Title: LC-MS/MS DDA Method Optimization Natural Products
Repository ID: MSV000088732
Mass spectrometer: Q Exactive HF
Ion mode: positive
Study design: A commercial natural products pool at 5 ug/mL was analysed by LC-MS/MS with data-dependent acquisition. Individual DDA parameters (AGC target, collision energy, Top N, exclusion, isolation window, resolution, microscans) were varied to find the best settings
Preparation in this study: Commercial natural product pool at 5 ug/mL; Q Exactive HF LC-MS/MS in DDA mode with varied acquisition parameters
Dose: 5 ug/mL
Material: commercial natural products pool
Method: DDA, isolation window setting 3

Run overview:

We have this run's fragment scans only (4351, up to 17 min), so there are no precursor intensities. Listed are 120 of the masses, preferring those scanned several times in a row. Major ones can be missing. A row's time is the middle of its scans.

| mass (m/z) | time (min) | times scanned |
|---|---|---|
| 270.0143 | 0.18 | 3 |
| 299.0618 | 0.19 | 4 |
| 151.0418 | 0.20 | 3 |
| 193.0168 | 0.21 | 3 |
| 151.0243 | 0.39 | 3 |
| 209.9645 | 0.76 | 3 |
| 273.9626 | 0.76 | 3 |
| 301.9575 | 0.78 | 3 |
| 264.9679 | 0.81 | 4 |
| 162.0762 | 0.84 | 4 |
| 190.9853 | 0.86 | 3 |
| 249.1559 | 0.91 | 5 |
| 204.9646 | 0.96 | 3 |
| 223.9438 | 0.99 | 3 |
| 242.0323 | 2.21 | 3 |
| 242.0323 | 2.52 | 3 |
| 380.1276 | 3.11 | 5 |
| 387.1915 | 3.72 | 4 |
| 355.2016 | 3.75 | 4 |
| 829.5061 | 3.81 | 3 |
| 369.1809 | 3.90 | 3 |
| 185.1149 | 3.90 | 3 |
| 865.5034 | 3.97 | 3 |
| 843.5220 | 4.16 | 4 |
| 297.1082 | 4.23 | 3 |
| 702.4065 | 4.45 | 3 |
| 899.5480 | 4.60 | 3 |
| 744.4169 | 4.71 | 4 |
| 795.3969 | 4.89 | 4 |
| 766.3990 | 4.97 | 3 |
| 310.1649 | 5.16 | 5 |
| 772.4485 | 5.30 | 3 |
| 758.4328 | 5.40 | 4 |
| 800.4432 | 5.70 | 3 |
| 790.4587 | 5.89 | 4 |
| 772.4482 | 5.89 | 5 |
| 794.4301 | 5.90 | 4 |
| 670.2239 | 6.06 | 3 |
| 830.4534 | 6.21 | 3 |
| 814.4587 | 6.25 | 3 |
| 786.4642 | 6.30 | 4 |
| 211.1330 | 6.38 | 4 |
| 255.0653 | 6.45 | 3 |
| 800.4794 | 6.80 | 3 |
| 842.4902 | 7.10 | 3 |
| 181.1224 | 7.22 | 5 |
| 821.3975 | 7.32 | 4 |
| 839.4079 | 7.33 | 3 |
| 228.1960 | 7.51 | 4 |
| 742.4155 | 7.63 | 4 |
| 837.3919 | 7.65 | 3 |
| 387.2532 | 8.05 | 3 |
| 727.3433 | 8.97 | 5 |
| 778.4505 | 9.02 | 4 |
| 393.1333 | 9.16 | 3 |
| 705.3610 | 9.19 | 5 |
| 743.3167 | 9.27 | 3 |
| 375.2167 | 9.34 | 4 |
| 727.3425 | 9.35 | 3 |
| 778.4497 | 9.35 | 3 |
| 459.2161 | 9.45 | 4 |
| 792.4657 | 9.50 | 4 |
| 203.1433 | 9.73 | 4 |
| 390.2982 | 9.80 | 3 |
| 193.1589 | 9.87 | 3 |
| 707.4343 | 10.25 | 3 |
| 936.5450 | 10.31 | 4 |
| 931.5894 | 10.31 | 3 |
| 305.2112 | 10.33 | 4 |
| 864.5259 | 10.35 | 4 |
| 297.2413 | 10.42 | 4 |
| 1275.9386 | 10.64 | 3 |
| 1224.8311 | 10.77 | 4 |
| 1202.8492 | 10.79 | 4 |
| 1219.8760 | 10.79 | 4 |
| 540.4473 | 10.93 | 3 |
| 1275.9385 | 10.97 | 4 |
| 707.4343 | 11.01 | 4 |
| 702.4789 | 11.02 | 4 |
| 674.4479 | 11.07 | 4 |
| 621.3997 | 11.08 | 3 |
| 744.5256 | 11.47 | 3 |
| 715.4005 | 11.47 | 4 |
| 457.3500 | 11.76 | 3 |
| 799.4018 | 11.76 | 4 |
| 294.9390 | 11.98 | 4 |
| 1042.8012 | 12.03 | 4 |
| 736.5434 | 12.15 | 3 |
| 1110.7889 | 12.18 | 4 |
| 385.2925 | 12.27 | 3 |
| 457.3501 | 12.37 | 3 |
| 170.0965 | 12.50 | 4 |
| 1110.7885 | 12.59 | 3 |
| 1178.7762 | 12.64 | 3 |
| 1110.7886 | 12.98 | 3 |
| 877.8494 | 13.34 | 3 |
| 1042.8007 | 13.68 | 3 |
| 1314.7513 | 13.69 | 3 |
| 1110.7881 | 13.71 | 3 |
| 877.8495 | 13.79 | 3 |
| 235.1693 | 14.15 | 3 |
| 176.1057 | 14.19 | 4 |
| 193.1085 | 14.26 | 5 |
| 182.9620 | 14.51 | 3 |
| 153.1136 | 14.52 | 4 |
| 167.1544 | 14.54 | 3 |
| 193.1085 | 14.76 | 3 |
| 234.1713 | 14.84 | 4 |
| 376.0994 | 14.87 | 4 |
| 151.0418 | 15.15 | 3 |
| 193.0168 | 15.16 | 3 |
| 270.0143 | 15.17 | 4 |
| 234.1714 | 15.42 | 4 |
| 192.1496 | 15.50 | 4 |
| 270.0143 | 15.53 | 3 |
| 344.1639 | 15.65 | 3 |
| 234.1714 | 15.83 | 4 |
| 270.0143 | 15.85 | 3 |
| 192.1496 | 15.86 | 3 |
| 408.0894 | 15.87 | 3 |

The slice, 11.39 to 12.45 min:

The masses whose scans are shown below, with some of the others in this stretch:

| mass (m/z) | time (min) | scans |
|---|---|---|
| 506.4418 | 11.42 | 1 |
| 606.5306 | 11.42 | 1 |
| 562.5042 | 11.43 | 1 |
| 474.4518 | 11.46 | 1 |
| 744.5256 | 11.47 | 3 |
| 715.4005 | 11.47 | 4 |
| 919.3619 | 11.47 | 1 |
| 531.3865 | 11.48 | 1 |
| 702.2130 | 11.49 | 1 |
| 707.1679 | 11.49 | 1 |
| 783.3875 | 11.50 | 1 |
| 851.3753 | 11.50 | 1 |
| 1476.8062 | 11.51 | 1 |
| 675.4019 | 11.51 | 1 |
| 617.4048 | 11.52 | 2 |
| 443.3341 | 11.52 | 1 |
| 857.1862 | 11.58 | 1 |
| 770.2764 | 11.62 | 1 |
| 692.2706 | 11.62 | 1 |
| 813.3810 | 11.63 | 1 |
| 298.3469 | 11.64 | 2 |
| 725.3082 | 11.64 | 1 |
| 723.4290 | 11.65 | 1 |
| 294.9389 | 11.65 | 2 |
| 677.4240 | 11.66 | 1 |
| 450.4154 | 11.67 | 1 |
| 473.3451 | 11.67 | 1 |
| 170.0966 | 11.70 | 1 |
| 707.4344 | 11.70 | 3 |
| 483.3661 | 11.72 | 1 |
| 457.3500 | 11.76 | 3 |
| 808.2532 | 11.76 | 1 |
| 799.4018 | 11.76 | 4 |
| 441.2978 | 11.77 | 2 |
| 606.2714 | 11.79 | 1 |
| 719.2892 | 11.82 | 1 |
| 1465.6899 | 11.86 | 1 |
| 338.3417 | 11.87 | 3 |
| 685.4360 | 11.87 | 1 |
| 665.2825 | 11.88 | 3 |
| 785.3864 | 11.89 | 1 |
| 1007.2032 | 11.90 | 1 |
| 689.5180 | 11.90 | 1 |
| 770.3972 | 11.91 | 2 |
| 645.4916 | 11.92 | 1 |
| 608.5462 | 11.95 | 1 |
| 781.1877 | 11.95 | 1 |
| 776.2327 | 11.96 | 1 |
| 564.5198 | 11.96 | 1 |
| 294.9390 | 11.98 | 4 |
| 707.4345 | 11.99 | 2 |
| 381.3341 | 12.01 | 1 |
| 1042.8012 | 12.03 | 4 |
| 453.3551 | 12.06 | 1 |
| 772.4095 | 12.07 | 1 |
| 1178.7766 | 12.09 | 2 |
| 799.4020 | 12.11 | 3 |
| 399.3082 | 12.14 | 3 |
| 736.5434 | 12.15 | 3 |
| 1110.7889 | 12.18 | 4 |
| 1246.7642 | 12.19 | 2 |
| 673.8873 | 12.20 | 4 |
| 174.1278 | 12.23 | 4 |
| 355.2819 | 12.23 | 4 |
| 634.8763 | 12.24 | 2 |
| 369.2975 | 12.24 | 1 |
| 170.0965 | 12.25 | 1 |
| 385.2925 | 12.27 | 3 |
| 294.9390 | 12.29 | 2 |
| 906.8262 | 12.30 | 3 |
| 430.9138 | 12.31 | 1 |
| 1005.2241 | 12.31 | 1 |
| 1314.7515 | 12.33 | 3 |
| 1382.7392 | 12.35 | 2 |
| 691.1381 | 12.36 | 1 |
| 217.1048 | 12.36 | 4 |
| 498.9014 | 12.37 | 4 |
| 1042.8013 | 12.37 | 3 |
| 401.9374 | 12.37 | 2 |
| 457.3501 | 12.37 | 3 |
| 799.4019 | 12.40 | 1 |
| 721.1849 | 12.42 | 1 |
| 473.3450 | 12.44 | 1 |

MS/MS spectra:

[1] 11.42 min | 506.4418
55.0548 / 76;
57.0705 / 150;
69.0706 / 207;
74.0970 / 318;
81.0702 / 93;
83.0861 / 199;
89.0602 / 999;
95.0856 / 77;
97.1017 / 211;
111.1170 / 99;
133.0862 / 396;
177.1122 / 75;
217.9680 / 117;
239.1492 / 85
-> The ion is C28H60NO6+.
Peak assignments: 55.0548 C4H7+ | 57.0705 C4H9+ | 69.0706 C5H9+ | 81.0702 C6H9+ | 83.0861 C6H11+ | 95.0856 C7H11+ | 97.1017 C7H13+ | 111.1170 C8H15+ | 239.1492 C10H23O6+

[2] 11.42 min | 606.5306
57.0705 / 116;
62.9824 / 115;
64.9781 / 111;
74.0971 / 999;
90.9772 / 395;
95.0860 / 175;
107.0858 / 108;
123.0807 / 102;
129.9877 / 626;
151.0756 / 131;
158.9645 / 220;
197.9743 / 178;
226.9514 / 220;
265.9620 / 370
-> Small ions: 151.0756 C9H11O2+, 123.0807 C8H11O+, 107.0858 C8H11+, 95.0860 C7H11+, 74.0971 C4H12N+.

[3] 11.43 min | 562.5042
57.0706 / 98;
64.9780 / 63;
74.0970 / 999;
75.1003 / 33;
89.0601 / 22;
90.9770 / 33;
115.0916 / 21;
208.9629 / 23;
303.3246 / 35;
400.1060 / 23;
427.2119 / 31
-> Small ions: 74.0970 C4H12N+. Candidate ion formulas, none certain: C32H68NO6+ 0.61.

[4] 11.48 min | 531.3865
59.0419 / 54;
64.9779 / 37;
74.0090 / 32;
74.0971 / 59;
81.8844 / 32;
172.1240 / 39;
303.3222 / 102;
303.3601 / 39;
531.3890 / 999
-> Ion formula probably C27H56NaO8+. This ion alone may not settle the call.

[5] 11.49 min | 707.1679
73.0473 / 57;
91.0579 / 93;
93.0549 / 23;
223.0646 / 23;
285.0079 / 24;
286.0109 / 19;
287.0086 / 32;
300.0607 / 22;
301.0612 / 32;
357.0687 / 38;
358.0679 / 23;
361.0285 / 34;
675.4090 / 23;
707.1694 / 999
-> Small ions: 93.0549 C3H9O3+.

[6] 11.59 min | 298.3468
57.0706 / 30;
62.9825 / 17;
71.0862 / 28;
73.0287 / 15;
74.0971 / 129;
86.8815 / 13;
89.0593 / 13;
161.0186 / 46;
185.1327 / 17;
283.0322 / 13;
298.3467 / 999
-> The ion is C20H44N+. Likely class: Organonitrogen compounds.
Peak assignments: 57.0706 C4H9+ | 71.0862 C5H11+ | 74.0971 C4H12N+ | 298.3467 C20H44N+ (precursor)

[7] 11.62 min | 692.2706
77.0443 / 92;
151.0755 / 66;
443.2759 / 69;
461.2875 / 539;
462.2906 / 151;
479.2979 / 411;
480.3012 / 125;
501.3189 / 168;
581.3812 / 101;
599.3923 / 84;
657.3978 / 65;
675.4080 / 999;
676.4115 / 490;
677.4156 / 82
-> Small ions: 151.0755 C9H11O2+.

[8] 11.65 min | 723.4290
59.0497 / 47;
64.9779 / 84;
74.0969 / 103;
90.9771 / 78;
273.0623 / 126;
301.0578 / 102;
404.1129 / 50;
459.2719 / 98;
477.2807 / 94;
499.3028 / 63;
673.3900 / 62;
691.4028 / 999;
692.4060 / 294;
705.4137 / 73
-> C37H64NaO12+; most likely C37H64O12 as [M+Na]+. No structure assigned.
Peak assignments: 59.0497 C3H7O+ | 459.2719 C25H40NaO6+ | 499.3028 C28H44NaO6+ | 691.4028 C36H60NaO11+ (loss of CH4O)

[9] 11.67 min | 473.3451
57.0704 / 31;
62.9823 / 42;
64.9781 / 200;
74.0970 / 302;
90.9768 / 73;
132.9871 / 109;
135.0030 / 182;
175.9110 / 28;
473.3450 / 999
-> Small ions: 74.0970 C4H12N+, 57.0704 C4H9+.

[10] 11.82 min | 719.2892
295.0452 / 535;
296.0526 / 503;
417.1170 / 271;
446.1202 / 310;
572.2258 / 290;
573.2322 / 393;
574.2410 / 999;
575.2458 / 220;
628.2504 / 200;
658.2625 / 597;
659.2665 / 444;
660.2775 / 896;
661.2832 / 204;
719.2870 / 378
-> Precursor loses C6H10O4 to 573.2322.

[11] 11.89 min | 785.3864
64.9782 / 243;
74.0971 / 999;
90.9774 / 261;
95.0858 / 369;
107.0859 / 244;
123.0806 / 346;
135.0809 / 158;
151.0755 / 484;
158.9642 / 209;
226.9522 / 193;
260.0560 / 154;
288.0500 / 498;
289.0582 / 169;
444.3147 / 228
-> C41H57N2O13+; most likely C41H56N2O13 as [M+H]+. No structure assigned.
Peak assignments: 74.0971 C4H12N+ | 95.0858 C7H11+ | 107.0859 C8H11+ | 123.0806 C8H11O+ | 135.0809 C9H11O+ | 151.0755 C9H11O2+ | 260.0560 C13H10NO5+ | 288.0500 C14H10NO6+ | 289.0582 C14H11NO6+• | 444.3147 C30H40N2O+•

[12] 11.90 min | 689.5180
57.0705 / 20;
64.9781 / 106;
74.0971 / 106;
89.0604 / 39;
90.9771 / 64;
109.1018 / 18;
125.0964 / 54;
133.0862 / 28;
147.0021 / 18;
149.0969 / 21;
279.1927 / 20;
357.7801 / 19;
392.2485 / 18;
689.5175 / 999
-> The ion is C36H74NaO10+. This ion alone may not settle the call.

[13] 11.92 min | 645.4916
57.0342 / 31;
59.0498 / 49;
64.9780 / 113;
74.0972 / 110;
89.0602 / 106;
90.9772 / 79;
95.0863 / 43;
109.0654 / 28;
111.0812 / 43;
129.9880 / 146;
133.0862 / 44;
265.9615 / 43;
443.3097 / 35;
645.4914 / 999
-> [M+Na]+ of C34H70O9; a weak lead is CCCCCCCCCCCCCCCCCCOCCOCCOCCOCCOCCOCCOCCOCCO or something close to it. This ion alone may not settle the call.
Peak assignments: 57.0342 C3H5O+ | 59.0498 C3H7O+ | 95.0863 C7H11+ | 109.0654 C7H9O+ | 111.0812 C7H11O+ | 645.4914 C34H70NaO9+ (precursor)

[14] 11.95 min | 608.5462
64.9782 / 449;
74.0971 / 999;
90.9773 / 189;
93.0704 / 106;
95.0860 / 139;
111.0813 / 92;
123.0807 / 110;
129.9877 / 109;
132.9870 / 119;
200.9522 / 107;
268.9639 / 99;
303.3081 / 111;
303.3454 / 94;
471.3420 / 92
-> Small ions: 123.0807 C8H11O+, 95.0860 C7H11+, 93.0704 C7H9+, 74.0971 C4H12N+.

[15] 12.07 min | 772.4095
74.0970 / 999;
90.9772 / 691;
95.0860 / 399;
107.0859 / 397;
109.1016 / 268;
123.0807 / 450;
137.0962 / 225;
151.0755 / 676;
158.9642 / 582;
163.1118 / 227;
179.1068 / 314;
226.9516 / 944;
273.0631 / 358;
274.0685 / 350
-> Small ions: 163.1118 C11H15O+, 137.0962 C9H13O+, 123.0807 C8H11O+, 109.1016 C8H13+, 107.0859 C8H11+, 95.0860 C7H11+, 74.0970 C4H12N+.

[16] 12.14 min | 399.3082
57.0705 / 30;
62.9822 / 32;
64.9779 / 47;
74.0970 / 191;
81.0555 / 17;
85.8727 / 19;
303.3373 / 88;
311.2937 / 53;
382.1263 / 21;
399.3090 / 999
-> Small ions: 74.0970 C4H12N+, 57.0705 C4H9+.

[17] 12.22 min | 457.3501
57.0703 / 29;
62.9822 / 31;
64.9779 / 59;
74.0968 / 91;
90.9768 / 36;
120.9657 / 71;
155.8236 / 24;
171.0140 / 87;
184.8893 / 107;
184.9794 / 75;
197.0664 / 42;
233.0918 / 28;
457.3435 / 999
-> Small ions: 74.0968 C4H12N+, 57.0703 C4H9+.

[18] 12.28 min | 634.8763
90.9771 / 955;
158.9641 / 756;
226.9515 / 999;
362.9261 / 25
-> Likely salt cluster ion.

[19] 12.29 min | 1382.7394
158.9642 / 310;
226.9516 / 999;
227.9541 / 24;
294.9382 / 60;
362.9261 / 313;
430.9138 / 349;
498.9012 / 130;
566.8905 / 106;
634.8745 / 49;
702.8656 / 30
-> Likely salt cluster ion.

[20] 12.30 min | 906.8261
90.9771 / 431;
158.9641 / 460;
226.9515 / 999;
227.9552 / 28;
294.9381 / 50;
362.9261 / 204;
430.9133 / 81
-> Likely salt cluster ion. A better scan would help confirm this.

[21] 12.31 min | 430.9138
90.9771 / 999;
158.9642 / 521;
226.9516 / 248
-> Likely salt cluster ion.

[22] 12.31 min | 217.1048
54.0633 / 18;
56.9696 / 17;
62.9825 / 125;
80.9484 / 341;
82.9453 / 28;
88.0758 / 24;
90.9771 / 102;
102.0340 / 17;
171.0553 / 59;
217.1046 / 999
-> Likely inorganic or metal-containing ion.

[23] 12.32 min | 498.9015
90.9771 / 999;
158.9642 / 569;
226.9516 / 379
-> Likely salt cluster ion.

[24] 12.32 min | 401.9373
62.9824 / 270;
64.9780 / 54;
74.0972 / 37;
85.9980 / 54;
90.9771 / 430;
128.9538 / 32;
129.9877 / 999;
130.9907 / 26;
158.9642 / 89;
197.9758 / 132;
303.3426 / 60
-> Likely inorganic or metal-containing ion.

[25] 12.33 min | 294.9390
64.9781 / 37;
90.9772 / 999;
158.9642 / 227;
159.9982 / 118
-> Likely salt cluster ion.

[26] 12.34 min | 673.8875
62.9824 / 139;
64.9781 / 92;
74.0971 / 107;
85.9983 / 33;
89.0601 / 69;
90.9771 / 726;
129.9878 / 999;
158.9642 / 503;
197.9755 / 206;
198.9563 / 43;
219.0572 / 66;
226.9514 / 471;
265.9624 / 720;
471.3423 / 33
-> Likely inorganic or metal-containing ion.

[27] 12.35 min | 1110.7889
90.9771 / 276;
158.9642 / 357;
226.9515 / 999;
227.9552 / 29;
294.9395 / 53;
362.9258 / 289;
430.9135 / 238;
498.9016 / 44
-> Likely salt cluster ion.

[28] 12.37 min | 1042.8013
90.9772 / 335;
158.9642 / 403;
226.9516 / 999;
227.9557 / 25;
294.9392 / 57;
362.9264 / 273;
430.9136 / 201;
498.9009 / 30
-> Likely salt cluster ion.

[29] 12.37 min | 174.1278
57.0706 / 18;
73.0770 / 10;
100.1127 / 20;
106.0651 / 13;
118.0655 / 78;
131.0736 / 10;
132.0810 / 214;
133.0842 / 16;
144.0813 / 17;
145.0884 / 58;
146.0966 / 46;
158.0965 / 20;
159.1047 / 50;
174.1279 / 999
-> Likely 2,2,4-Trimethyl-1,2-dihydroquinoline, CC1=CC(C)(C)Nc2ccccc21 or a close isomer (C12H15N, [M+H]+). Likely class: Quinolines and derivatives.
Peak assignments: 57.0706 C4H9+ | 106.0651 C7H8N+ (loss of C5H8) | 118.0655 C8H8N+ (loss of C4H8) | 132.0810 C9H10N+ (loss of C3H6) | 144.0813 C10H10N+ (loss of C2H6) | 145.0884 C10H11N+• | 146.0966 C10H12N+ (loss of C2H4) | 158.0965 C11H12N+ (loss of CH4) | 159.1047 C11H13N+• | 174.1279 C12H16N+ (precursor)
Possible structures for C12H15N [M+H]+ (probability): 0.47 2,2,4-Trimethyl-1,2-dihydroquinoline, CC1=CC(C)(C)Nc2ccccc21 | 0.53 not listed

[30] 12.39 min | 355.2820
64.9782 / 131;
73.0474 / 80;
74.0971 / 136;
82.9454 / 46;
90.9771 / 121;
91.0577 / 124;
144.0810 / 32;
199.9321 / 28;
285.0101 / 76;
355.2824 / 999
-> Likely siloxane background ion. A better scan would help confirm this.

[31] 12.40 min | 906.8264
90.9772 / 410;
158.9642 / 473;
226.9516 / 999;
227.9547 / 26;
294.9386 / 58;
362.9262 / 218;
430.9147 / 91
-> Likely salt cluster ion. A better scan would help confirm this.

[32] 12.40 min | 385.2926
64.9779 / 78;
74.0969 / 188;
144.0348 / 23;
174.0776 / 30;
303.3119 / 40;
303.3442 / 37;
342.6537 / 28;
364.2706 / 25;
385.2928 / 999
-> Small ions: 174.0776 C8H8N5+, 74.0969 C4H12N+.

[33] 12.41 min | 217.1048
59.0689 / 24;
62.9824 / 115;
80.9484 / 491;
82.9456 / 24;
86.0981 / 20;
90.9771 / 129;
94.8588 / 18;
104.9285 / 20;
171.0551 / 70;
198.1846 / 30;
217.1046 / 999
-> Likely inorganic or metal-containing ion.

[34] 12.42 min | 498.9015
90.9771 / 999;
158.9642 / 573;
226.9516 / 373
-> Likely salt cluster ion.

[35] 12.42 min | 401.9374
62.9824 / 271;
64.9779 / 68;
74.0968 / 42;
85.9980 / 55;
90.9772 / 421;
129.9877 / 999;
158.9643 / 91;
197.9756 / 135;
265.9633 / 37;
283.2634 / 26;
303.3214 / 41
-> Likely inorganic or metal-containing ion.

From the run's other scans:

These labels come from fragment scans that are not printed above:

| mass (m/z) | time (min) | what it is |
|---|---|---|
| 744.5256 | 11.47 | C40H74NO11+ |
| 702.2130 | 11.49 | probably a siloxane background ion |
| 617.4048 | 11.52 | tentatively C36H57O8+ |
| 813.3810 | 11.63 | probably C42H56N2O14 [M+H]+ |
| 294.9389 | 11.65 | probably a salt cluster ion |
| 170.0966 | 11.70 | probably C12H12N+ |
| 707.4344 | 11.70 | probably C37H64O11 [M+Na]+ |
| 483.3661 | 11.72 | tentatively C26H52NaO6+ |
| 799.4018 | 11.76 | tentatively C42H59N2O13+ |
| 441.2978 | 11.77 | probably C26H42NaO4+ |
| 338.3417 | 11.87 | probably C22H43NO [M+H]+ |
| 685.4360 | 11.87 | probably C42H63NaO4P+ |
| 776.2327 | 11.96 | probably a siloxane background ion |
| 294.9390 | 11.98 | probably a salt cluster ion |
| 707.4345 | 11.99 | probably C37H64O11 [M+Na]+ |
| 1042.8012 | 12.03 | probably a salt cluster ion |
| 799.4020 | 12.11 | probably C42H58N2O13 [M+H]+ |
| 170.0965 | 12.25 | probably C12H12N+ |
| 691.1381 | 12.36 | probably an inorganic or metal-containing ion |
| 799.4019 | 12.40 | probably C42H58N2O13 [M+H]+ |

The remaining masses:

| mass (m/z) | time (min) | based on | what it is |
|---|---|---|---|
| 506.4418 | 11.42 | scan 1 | C28H60NO6+ |
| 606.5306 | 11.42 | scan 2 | unknown |
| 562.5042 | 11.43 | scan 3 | unknown |
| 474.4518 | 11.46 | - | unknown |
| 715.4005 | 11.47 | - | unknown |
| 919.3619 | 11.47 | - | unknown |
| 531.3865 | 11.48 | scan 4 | tentatively C27H56NaO8+ |
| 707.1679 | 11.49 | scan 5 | unknown |
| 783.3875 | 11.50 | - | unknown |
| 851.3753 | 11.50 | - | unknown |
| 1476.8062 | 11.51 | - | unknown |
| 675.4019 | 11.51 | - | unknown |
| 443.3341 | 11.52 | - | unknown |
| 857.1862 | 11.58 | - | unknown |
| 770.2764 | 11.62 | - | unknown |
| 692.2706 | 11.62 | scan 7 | unknown |
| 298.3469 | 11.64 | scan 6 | C20H44N+ |
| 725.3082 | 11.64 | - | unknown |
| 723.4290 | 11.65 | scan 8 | probably C37H64O12 [M+Na]+ |
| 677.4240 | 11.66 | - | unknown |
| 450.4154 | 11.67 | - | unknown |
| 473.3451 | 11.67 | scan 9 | unknown |
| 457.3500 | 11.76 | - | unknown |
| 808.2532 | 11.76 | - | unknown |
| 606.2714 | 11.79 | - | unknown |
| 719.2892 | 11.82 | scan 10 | unknown |
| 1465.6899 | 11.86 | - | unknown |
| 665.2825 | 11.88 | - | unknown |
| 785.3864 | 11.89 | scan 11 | probably C41H56N2O13 [M+H]+ |
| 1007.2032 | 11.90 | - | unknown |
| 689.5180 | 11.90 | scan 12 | probably C36H74NaO10+ |
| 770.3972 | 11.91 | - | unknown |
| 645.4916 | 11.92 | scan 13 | tentatively CCCCCCCCCCCCCCCCCCOCCOCCOCCOCCOCCOCCOCCOCCO or an isomer, C34H70O9 [M+Na]+, usually a lab contaminant |
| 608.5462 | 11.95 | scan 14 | unknown |
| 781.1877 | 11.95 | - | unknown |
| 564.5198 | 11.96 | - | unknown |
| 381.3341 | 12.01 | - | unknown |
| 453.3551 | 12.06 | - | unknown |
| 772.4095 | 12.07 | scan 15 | unknown |
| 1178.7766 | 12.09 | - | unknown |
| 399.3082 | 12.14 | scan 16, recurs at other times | unknown (perhaps background, or a peak's tail) |
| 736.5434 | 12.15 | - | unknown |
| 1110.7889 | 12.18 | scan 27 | probably a salt cluster ion |
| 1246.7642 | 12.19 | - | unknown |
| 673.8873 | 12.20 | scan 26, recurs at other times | probably an inorganic or metal-containing ion (perhaps background, or a peak's tail) |
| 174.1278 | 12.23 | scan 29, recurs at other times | likely 2,2,4-Trimethyl-1,2-dihydroquinoline or an isomer, C12H15N [M+H]+, usually a lab contaminant (perhaps background, or a peak's tail) |
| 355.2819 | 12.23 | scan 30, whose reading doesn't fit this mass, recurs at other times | unknown (perhaps background, or a peak's tail) |
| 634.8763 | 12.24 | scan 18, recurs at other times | probably a salt cluster ion (perhaps background, or a peak's tail) |
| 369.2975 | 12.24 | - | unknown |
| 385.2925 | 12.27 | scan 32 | unknown |
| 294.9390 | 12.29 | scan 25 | probably a salt cluster ion |
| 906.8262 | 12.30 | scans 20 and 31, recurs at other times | probably a salt cluster ion (perhaps background, or a peak's tail) |
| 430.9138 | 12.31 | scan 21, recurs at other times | probably a salt cluster ion (perhaps background, or a peak's tail) |
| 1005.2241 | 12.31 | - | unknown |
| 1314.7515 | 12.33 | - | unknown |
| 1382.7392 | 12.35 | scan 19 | probably a salt cluster ion |
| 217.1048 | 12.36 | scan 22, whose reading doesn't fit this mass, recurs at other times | unknown (perhaps background, or a peak's tail) |
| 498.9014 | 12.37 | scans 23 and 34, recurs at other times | probably a salt cluster ion (perhaps background, or a peak's tail) |
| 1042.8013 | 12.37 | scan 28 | probably a salt cluster ion |
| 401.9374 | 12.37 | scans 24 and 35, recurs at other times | probably an inorganic or metal-containing ion (perhaps background, or a peak's tail) |
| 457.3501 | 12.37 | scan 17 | unknown |
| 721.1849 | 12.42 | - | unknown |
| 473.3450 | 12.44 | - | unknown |